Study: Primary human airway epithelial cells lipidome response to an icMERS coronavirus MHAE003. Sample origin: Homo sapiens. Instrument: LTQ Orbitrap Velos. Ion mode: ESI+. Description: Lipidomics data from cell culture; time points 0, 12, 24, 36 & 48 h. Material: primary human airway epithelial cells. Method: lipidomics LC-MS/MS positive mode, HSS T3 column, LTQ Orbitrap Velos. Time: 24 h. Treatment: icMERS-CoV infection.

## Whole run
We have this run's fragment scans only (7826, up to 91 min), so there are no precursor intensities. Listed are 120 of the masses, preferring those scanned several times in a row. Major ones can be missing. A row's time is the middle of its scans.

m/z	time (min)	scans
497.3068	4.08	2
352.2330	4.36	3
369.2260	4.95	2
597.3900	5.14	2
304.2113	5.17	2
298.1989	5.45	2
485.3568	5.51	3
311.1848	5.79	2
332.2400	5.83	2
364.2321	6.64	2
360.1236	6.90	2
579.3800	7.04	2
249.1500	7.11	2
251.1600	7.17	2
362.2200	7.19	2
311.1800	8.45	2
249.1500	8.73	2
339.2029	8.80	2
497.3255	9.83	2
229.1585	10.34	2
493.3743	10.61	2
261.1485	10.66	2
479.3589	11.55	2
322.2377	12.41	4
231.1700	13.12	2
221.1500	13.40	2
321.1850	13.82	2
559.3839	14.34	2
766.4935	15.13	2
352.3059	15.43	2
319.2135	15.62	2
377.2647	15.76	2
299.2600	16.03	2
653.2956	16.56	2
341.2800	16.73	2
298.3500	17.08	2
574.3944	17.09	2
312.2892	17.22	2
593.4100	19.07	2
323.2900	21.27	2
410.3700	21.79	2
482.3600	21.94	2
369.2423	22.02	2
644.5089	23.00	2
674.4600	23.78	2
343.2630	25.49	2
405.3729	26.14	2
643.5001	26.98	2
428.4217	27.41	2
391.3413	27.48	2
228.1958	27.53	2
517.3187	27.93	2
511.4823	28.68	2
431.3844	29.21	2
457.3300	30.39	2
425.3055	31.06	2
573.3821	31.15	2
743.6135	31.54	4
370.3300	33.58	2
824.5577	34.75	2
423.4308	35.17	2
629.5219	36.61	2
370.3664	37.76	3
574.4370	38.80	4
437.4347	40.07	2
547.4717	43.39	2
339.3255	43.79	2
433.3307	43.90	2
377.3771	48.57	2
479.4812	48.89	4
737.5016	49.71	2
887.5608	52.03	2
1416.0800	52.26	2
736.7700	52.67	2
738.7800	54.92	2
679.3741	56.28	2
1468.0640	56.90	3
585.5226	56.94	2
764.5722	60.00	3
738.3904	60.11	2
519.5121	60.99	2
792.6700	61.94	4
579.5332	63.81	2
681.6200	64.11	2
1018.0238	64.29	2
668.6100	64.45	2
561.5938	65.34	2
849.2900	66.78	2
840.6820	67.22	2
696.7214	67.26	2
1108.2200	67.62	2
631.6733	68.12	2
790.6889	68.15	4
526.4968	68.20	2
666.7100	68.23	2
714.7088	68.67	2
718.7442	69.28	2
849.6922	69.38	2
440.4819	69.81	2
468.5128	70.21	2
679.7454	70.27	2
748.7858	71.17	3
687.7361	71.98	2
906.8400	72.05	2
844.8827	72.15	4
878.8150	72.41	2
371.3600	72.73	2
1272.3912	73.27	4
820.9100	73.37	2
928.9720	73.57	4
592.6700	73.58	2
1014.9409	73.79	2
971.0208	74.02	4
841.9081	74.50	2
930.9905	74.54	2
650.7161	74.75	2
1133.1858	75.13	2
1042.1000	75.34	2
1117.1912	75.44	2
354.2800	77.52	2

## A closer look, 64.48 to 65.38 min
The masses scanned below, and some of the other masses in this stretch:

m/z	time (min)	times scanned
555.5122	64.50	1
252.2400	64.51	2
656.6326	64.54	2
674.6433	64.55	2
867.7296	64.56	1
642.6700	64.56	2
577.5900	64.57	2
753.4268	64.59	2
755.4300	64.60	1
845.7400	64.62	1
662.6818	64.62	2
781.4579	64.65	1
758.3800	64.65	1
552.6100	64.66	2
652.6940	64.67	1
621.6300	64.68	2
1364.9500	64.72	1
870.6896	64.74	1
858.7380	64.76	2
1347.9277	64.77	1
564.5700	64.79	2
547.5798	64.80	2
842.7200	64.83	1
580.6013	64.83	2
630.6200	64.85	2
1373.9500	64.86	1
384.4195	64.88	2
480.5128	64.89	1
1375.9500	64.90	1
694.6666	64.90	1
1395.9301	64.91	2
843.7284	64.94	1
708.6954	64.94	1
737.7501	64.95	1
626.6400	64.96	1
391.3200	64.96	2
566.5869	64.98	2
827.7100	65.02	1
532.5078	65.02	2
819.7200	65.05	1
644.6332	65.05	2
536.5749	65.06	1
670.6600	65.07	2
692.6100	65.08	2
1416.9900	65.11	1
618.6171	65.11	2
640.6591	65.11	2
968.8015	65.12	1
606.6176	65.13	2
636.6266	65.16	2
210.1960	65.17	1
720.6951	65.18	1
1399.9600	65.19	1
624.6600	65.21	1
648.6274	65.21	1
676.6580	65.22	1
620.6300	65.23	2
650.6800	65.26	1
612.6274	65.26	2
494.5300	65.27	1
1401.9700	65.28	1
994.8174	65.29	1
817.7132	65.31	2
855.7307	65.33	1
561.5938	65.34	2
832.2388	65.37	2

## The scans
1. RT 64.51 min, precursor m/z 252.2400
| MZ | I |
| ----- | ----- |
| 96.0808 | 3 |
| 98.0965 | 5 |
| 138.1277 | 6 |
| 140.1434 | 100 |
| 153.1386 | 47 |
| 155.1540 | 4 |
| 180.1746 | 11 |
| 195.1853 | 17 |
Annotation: Likely formula C15H29N3 ([M+H]+, ion C15H30N3+).
Assigned peaks:
- 195.1853 C12H23N2+ (C3H7N lost)
- 180.1746 C12H22N+ (C3H8N2 lost)
- 153.1386 C9H17N2+ (C6H13N lost)
- 140.1434 C9H18N+
- 138.1277 C9H16N+
- 98.0965 C6H12N+

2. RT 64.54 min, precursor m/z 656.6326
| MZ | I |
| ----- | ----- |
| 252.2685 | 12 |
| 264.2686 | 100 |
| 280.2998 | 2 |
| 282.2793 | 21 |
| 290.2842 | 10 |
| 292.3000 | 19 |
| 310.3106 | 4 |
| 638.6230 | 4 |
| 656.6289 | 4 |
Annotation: ceramide; Cer 18:1;O2/26:2; C44H83NO3; [M+H-H2O]+. Double-bond positions are not determined.
Assigned peaks:
- 656.6289 precursor
- 292.3000 C20H38N+
- 290.2842 C20H36N+
- 282.2793 C18H36NO+
- 264.2686 C18H34N+
- 252.2685 C17H34N+

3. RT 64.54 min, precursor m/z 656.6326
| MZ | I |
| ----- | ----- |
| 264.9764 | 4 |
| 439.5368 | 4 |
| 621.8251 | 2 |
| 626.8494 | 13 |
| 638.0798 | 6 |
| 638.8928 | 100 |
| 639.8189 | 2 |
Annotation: Tentative composition C44H82NO2+. This scan alone may not settle the call. Much of the strong signal is not assigned to this ion.

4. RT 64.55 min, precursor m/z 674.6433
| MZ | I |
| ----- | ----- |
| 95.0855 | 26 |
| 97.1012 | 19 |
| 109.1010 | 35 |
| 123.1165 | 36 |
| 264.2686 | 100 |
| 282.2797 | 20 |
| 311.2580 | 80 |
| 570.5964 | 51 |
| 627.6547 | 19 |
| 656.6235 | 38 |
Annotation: Elutes with scan 2, and together they fit one molecule, C44H83NO3, as [M+H-H2O]+ there and [M+H]+ here. Level 3: Cer 18:1;O2/26:2 | C44H83NO3 | [M+H]+.
Assigned peaks:
- 570.5964 C40H76N+
- 311.2580 C19H35O3+
- 282.2797 C18H36NO+
- 264.2686 C18H34N+
- 123.1165 C9H15+
- 109.1010 C8H13+
- 97.1012 C7H13+
- 95.0855 C7H11+

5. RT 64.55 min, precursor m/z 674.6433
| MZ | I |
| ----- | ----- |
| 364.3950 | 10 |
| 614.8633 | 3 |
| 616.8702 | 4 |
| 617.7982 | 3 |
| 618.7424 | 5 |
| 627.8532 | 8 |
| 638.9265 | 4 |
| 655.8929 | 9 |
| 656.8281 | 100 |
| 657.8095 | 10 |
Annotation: Appears at about the same time as scan 2, and the two masses fit one molecule, C44H83NO3, as [M+H-H2O]+ there and [M+H]+ here. The ion is then C44H84NO3+.

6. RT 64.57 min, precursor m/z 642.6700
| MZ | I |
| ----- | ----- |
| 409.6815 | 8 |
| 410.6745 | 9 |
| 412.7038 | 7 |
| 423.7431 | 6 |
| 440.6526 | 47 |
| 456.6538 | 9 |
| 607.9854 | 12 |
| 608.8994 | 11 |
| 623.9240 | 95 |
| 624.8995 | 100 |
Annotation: Likely inorganic or metal-containing ion.

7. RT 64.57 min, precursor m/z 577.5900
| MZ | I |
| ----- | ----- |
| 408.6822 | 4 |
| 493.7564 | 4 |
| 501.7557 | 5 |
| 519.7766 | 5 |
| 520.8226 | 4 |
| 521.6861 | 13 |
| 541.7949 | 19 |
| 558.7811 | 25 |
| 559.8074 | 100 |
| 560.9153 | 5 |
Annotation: Likely inorganic or metal-containing ion.

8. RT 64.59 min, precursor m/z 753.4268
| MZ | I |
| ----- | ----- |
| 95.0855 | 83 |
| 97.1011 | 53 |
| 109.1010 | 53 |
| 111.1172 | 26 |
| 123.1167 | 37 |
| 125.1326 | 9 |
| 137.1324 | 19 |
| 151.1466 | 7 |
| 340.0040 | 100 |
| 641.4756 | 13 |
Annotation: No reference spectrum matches. No formula scored well. By mass alone: 137.1324 C10H17+, 125.1326 C9H17+, 123.1167 C9H15+, 111.1172 C8H15+, 109.1010 C8H13+, 97.1011 C7H13+, 95.0855 C7H11+.

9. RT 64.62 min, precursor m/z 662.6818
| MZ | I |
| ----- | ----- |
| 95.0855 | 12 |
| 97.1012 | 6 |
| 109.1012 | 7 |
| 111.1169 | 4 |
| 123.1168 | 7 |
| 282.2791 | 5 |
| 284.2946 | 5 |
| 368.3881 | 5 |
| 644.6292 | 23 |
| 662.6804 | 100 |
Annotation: Likely inorganic or metal-containing ion. This scan alone may not settle the call.

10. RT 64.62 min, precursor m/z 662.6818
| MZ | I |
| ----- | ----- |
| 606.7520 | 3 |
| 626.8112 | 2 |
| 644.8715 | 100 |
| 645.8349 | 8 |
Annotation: Likely inorganic or metal-containing ion. This scan alone may not settle the call.

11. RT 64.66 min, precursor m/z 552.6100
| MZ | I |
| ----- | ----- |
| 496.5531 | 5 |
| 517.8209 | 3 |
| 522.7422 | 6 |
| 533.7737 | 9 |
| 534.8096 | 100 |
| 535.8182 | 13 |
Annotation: Likely inorganic or metal-containing ion.

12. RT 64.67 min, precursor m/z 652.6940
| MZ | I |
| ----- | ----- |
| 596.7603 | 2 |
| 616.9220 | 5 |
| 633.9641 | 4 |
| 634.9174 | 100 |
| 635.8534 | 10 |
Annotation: Likely inorganic or metal-containing ion.

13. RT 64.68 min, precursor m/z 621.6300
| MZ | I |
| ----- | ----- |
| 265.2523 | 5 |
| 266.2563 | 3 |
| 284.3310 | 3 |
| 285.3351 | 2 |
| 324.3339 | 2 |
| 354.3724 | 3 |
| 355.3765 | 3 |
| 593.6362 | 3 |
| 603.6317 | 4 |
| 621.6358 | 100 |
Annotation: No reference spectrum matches. No formula scored well. Mass differences fit CO to 593.6362.

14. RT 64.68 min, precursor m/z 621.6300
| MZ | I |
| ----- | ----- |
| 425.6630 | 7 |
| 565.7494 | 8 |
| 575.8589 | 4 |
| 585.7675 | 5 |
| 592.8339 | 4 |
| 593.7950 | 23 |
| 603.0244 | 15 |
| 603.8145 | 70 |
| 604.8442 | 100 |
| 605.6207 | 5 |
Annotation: Likely inorganic or metal-containing ion.

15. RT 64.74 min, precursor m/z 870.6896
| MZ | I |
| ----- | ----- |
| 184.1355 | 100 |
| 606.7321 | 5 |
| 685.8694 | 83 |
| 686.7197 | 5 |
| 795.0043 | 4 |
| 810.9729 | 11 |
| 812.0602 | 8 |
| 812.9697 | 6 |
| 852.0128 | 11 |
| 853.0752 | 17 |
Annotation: Tentative composition C50H97NO8P+. This scan alone may not settle the call. Much of the strong signal is not assigned to this ion.

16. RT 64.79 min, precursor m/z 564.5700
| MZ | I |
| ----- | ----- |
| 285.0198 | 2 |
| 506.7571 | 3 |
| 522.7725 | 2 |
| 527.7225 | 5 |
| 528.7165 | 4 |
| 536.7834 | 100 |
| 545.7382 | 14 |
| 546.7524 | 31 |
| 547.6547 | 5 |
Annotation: Likely inorganic or metal-containing ion.

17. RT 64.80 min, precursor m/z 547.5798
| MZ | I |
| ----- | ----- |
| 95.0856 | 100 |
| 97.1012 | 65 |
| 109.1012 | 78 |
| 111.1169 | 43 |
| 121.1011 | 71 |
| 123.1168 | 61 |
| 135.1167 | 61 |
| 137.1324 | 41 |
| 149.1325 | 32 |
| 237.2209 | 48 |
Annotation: Tentative composition C38H75O+.
Assigned peaks:
- 237.2209 C16H29O+
- 149.1325 C11H17+
- 137.1324 C10H17+
- 135.1167 C10H15+
- 123.1168 C9H15+
- 121.1011 C9H13+
- 111.1169 C8H15+
- 109.1012 C8H13+
- 97.1012 C7H13+
- 95.0856 C7H11+

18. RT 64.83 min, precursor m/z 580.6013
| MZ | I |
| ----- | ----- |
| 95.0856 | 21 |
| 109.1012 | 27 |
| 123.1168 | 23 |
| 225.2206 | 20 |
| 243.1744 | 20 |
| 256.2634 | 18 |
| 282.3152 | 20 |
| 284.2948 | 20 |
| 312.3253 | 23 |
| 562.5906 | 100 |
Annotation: Likely formula C38H77NO2 ([M+H]+, ion C38H78NO2+).
Assigned peaks:
- 562.5906 C38H76NO+ (H2O lost)
- 312.3253 C20H42NO+
- 284.2948 C18H38NO+
- 282.3152 C19H40N+
- 256.2634 C16H34NO+
- 225.2206 C15H29O+
- 123.1168 C9H15+
- 109.1012 C8H13+
- 95.0856 C7H11+

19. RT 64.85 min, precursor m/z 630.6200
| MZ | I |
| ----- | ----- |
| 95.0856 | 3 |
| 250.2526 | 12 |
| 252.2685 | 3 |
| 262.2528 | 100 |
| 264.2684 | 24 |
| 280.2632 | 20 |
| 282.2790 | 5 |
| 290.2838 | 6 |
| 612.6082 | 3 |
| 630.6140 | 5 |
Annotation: Tentatively the lipid Cer 42:2;O2 (C42H81NO3, [M+H-H2O]+).
Assigned peaks:
- 630.6140 precursor
- 290.2838 C20H36N+
- 282.2790 C18H36NO+
- 280.2632 C18H34NO+
- 264.2684 C18H34N+
- 262.2528 C18H32N+
- 250.2526 C17H32N+

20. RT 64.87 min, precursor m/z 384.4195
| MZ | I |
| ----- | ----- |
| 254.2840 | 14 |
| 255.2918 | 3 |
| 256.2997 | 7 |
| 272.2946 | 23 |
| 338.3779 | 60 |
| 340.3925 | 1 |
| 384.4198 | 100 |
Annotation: The ion is C25H54NO+.
Assigned peaks:
- 384.4198 precursor
- 338.3779 C23H48N+ (C2H6O lost)
- 272.2946 C17H38NO+
- 256.2997 C17H38N+
- 254.2840 C17H36N+

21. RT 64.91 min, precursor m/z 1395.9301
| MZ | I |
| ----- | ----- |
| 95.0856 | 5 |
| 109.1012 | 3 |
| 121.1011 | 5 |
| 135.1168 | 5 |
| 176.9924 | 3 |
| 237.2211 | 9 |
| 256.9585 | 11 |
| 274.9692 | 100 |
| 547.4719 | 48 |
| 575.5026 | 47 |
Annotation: Likely formula C75H138O17P2 ([M+Na]+, ion C75H138NaO17P2+). Class: Glycerophospholipids.
Assigned peaks:
- 274.9692 C3H10NaO9P2+
- 256.9585 C3H8NaO8P2+
- 237.2211 C16H29O+
- 135.1168 C10H15+
- 121.1011 C9H13+
- 95.0856 C7H11+

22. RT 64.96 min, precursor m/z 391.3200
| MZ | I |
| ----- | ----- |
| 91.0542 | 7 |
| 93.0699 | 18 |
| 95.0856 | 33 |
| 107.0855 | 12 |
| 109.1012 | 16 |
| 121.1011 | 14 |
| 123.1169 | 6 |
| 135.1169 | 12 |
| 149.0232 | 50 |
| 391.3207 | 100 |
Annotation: The ion is C25H43O3+.
Assigned peaks:
- 391.3207 precursor
- 135.1169 C10H15+
- 123.1169 C9H15+
- 121.1011 C9H13+
- 109.1012 C8H13+
- 107.0855 C8H11+
- 95.0856 C7H11+
- 93.0699 C7H9+
- 91.0542 C7H7+

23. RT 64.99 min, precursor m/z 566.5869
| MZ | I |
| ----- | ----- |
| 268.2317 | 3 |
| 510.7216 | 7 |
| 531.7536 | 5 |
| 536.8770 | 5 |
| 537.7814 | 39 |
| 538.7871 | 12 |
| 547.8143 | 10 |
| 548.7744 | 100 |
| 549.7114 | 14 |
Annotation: The ion is C37H76NO2+. This scan alone may not settle the call.

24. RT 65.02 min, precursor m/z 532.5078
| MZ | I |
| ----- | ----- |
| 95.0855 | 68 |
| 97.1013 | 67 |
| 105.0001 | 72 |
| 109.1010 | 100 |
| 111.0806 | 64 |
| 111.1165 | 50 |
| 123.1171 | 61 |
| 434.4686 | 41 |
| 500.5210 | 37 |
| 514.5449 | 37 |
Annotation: Tentative composition C35H66NO2+.
Assigned peaks:
- 123.1171 C9H15+
- 111.1165 C8H15+
- 111.0806 C7H11O+
- 109.1010 C8H13+
- 97.1013 C7H13+
- 95.0855 C7H11+

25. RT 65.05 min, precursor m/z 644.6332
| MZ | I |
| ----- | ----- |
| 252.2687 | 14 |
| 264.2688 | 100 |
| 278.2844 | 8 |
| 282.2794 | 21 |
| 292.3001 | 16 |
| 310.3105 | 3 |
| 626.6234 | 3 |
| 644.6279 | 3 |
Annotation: Cer 18:1;O2/25:1, C43H83NO3, [M+H-H2O]+; ceramide by its class-specific fragments. Double-bond positions are not determined.
Assigned peaks:
- 644.6279 precursor
- 292.3001 C20H38N+
- 282.2794 C18H36NO+
- 278.2844 C19H36N+
- 264.2688 C18H34N+
- 252.2687 C17H34N+

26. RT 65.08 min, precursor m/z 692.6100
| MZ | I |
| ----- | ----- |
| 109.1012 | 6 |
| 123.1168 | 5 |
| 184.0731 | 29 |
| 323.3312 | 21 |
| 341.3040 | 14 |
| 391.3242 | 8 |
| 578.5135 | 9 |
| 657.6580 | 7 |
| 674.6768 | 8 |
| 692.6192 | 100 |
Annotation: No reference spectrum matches. No formula scored well. By mass alone: 123.1168 C9H15+, 109.1012 C8H13+.

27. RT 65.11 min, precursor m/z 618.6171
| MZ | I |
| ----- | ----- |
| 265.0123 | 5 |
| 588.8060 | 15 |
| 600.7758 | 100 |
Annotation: The ion is C41H80NO2+. This scan alone may not settle the call. Much of the strong signal is not assigned to this ion.

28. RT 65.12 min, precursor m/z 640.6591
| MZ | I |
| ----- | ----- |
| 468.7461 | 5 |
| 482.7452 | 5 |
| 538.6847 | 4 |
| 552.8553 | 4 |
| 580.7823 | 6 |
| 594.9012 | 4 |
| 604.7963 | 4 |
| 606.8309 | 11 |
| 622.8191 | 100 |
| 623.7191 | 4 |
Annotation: Likely inorganic or metal-containing ion.

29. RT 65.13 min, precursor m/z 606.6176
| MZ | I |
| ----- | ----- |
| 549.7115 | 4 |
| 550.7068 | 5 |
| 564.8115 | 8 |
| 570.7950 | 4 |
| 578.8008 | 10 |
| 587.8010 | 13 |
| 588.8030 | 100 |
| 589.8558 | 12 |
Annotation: The ion is C40H80NO2+. This scan alone may not settle the call.

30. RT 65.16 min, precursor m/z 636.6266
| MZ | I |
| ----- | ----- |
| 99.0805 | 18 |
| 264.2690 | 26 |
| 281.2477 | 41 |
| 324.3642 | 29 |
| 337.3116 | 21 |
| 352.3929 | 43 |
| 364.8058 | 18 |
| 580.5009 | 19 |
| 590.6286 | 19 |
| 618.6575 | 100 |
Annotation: The ion is C41H82NO3+.

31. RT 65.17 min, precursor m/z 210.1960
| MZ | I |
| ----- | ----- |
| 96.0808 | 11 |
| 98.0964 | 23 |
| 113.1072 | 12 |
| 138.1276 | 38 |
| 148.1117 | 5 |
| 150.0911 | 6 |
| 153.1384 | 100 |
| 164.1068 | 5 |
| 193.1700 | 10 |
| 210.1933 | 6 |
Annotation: Likely formula C12H23N3 ([M+H]+, ion C12H24N3+).
Assigned peaks:
- 193.1700 C12H21N2+ (NH3 lost)
- 153.1384 C9H17N2+ (C3H7N lost)
- 138.1276 C9H16N+ (C3H8N2 lost)
- 113.1072 C6H13N2+ (C6H11N lost)
- 98.0964 C6H12N+
- 96.0808 C6H10N+

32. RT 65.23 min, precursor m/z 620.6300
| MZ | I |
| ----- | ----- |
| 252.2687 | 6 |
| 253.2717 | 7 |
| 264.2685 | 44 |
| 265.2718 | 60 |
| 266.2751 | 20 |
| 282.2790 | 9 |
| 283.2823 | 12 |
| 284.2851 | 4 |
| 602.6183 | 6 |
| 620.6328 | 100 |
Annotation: Likely inorganic or metal-containing ion. This scan alone may not settle the call.

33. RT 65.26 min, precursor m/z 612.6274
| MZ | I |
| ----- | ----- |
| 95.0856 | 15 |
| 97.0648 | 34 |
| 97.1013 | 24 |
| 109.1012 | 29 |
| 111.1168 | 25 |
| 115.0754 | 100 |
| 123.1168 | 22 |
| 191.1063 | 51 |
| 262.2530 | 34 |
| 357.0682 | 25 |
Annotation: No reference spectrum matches. Formula candidates: C39H82NO3+ 0.49. By mass alone: 123.1168 C9H15+, 111.1168 C8H15+, 109.1012 C8H13+, 97.1013 C7H13+, 95.0856 C7H11+.

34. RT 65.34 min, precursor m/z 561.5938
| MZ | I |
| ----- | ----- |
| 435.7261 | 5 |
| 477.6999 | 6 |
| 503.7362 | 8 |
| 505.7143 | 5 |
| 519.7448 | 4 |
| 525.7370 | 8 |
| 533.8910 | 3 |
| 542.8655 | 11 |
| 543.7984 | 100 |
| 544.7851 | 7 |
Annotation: Likely inorganic or metal-containing ion.

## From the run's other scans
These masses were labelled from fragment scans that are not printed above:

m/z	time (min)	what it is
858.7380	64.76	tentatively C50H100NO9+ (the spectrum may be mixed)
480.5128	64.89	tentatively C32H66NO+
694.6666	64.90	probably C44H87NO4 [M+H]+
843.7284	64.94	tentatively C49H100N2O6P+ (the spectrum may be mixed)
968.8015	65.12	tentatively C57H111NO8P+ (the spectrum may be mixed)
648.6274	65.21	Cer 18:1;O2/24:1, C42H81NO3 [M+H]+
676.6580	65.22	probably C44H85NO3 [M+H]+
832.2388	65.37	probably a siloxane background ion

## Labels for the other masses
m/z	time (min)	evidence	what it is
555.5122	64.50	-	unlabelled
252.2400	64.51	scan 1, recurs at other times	probably C15H29N3 [M+H]+ (perhaps background, or a peak's tail)
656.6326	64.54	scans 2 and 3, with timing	probably [M+H-H2O]+ of the molecule that gives 674.6433 (Cer 18:1;O2/26:2)
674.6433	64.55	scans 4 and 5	Cer 18:1;O2/26:2, C44H83NO3 [M+H]+
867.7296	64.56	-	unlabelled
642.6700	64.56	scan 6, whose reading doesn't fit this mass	unlabelled
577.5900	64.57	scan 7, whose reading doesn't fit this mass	unlabelled
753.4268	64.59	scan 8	unlabelled
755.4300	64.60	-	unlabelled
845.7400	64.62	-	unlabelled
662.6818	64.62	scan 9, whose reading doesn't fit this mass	unlabelled
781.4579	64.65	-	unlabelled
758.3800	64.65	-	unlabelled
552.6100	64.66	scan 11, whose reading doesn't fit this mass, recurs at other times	unlabelled (perhaps background, or a peak's tail)
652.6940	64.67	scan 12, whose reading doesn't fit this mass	unlabelled
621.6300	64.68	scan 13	unlabelled
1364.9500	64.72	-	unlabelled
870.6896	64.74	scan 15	tentatively C50H97NO8P+ (the spectrum may be mixed)
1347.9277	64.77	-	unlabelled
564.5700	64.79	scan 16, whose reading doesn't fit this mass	unlabelled
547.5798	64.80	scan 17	tentatively C38H75O+
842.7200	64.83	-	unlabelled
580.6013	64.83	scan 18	probably C38H77NO2 [M+H]+
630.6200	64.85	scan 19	tentatively Cer 42:2;O2, C42H81NO3 [M+H-H2O]+
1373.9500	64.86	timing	probably [M+H]+ of the molecule that gives 1395.9301 (C75H138O17P2)
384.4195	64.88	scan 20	C25H54NO+
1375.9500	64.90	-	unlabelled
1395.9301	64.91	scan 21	probably C75H138O17P2 [M+Na]+
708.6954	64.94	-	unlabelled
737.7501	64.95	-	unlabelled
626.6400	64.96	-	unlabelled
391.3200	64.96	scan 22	C25H43O3+
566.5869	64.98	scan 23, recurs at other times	probably C37H76NO2+ (perhaps background, or a peak's tail)
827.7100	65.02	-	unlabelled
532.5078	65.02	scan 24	tentatively C35H66NO2+
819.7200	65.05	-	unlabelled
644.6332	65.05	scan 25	Cer 18:1;O2/25:1, C43H83NO3 [M+H-H2O]+
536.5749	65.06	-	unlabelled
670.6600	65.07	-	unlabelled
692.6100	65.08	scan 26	unlabelled
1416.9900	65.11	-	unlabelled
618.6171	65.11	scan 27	probably C41H80NO2+ (the spectrum may be mixed)
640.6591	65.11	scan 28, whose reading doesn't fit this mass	unlabelled
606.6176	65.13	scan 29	probably C40H80NO2+
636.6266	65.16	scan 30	probably C41H82NO3+
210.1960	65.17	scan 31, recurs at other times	probably C12H23N3 [M+H]+ (perhaps background, or a peak's tail)
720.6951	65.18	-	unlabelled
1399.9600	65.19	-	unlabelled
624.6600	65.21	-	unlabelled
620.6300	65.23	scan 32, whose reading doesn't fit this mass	unlabelled
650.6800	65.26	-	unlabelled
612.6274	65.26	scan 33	unlabelled
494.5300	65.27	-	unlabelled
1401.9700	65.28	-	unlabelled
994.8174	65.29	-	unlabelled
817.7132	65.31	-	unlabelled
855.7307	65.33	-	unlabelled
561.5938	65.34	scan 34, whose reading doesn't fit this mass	unlabelled

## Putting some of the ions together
- At 64.55 min, 2 masses probably come from one molecule, Cer 18:1;O2/26:2 (C44H83NO3): 674.6433 [M+H]+ and 656.6326 [M+H-H2O]+.
- At 64.91 min, 2 masses probably come from one molecule, C75H138O17P2: 1395.9301 [M+Na]+ and 1373.9500 [M+H]+.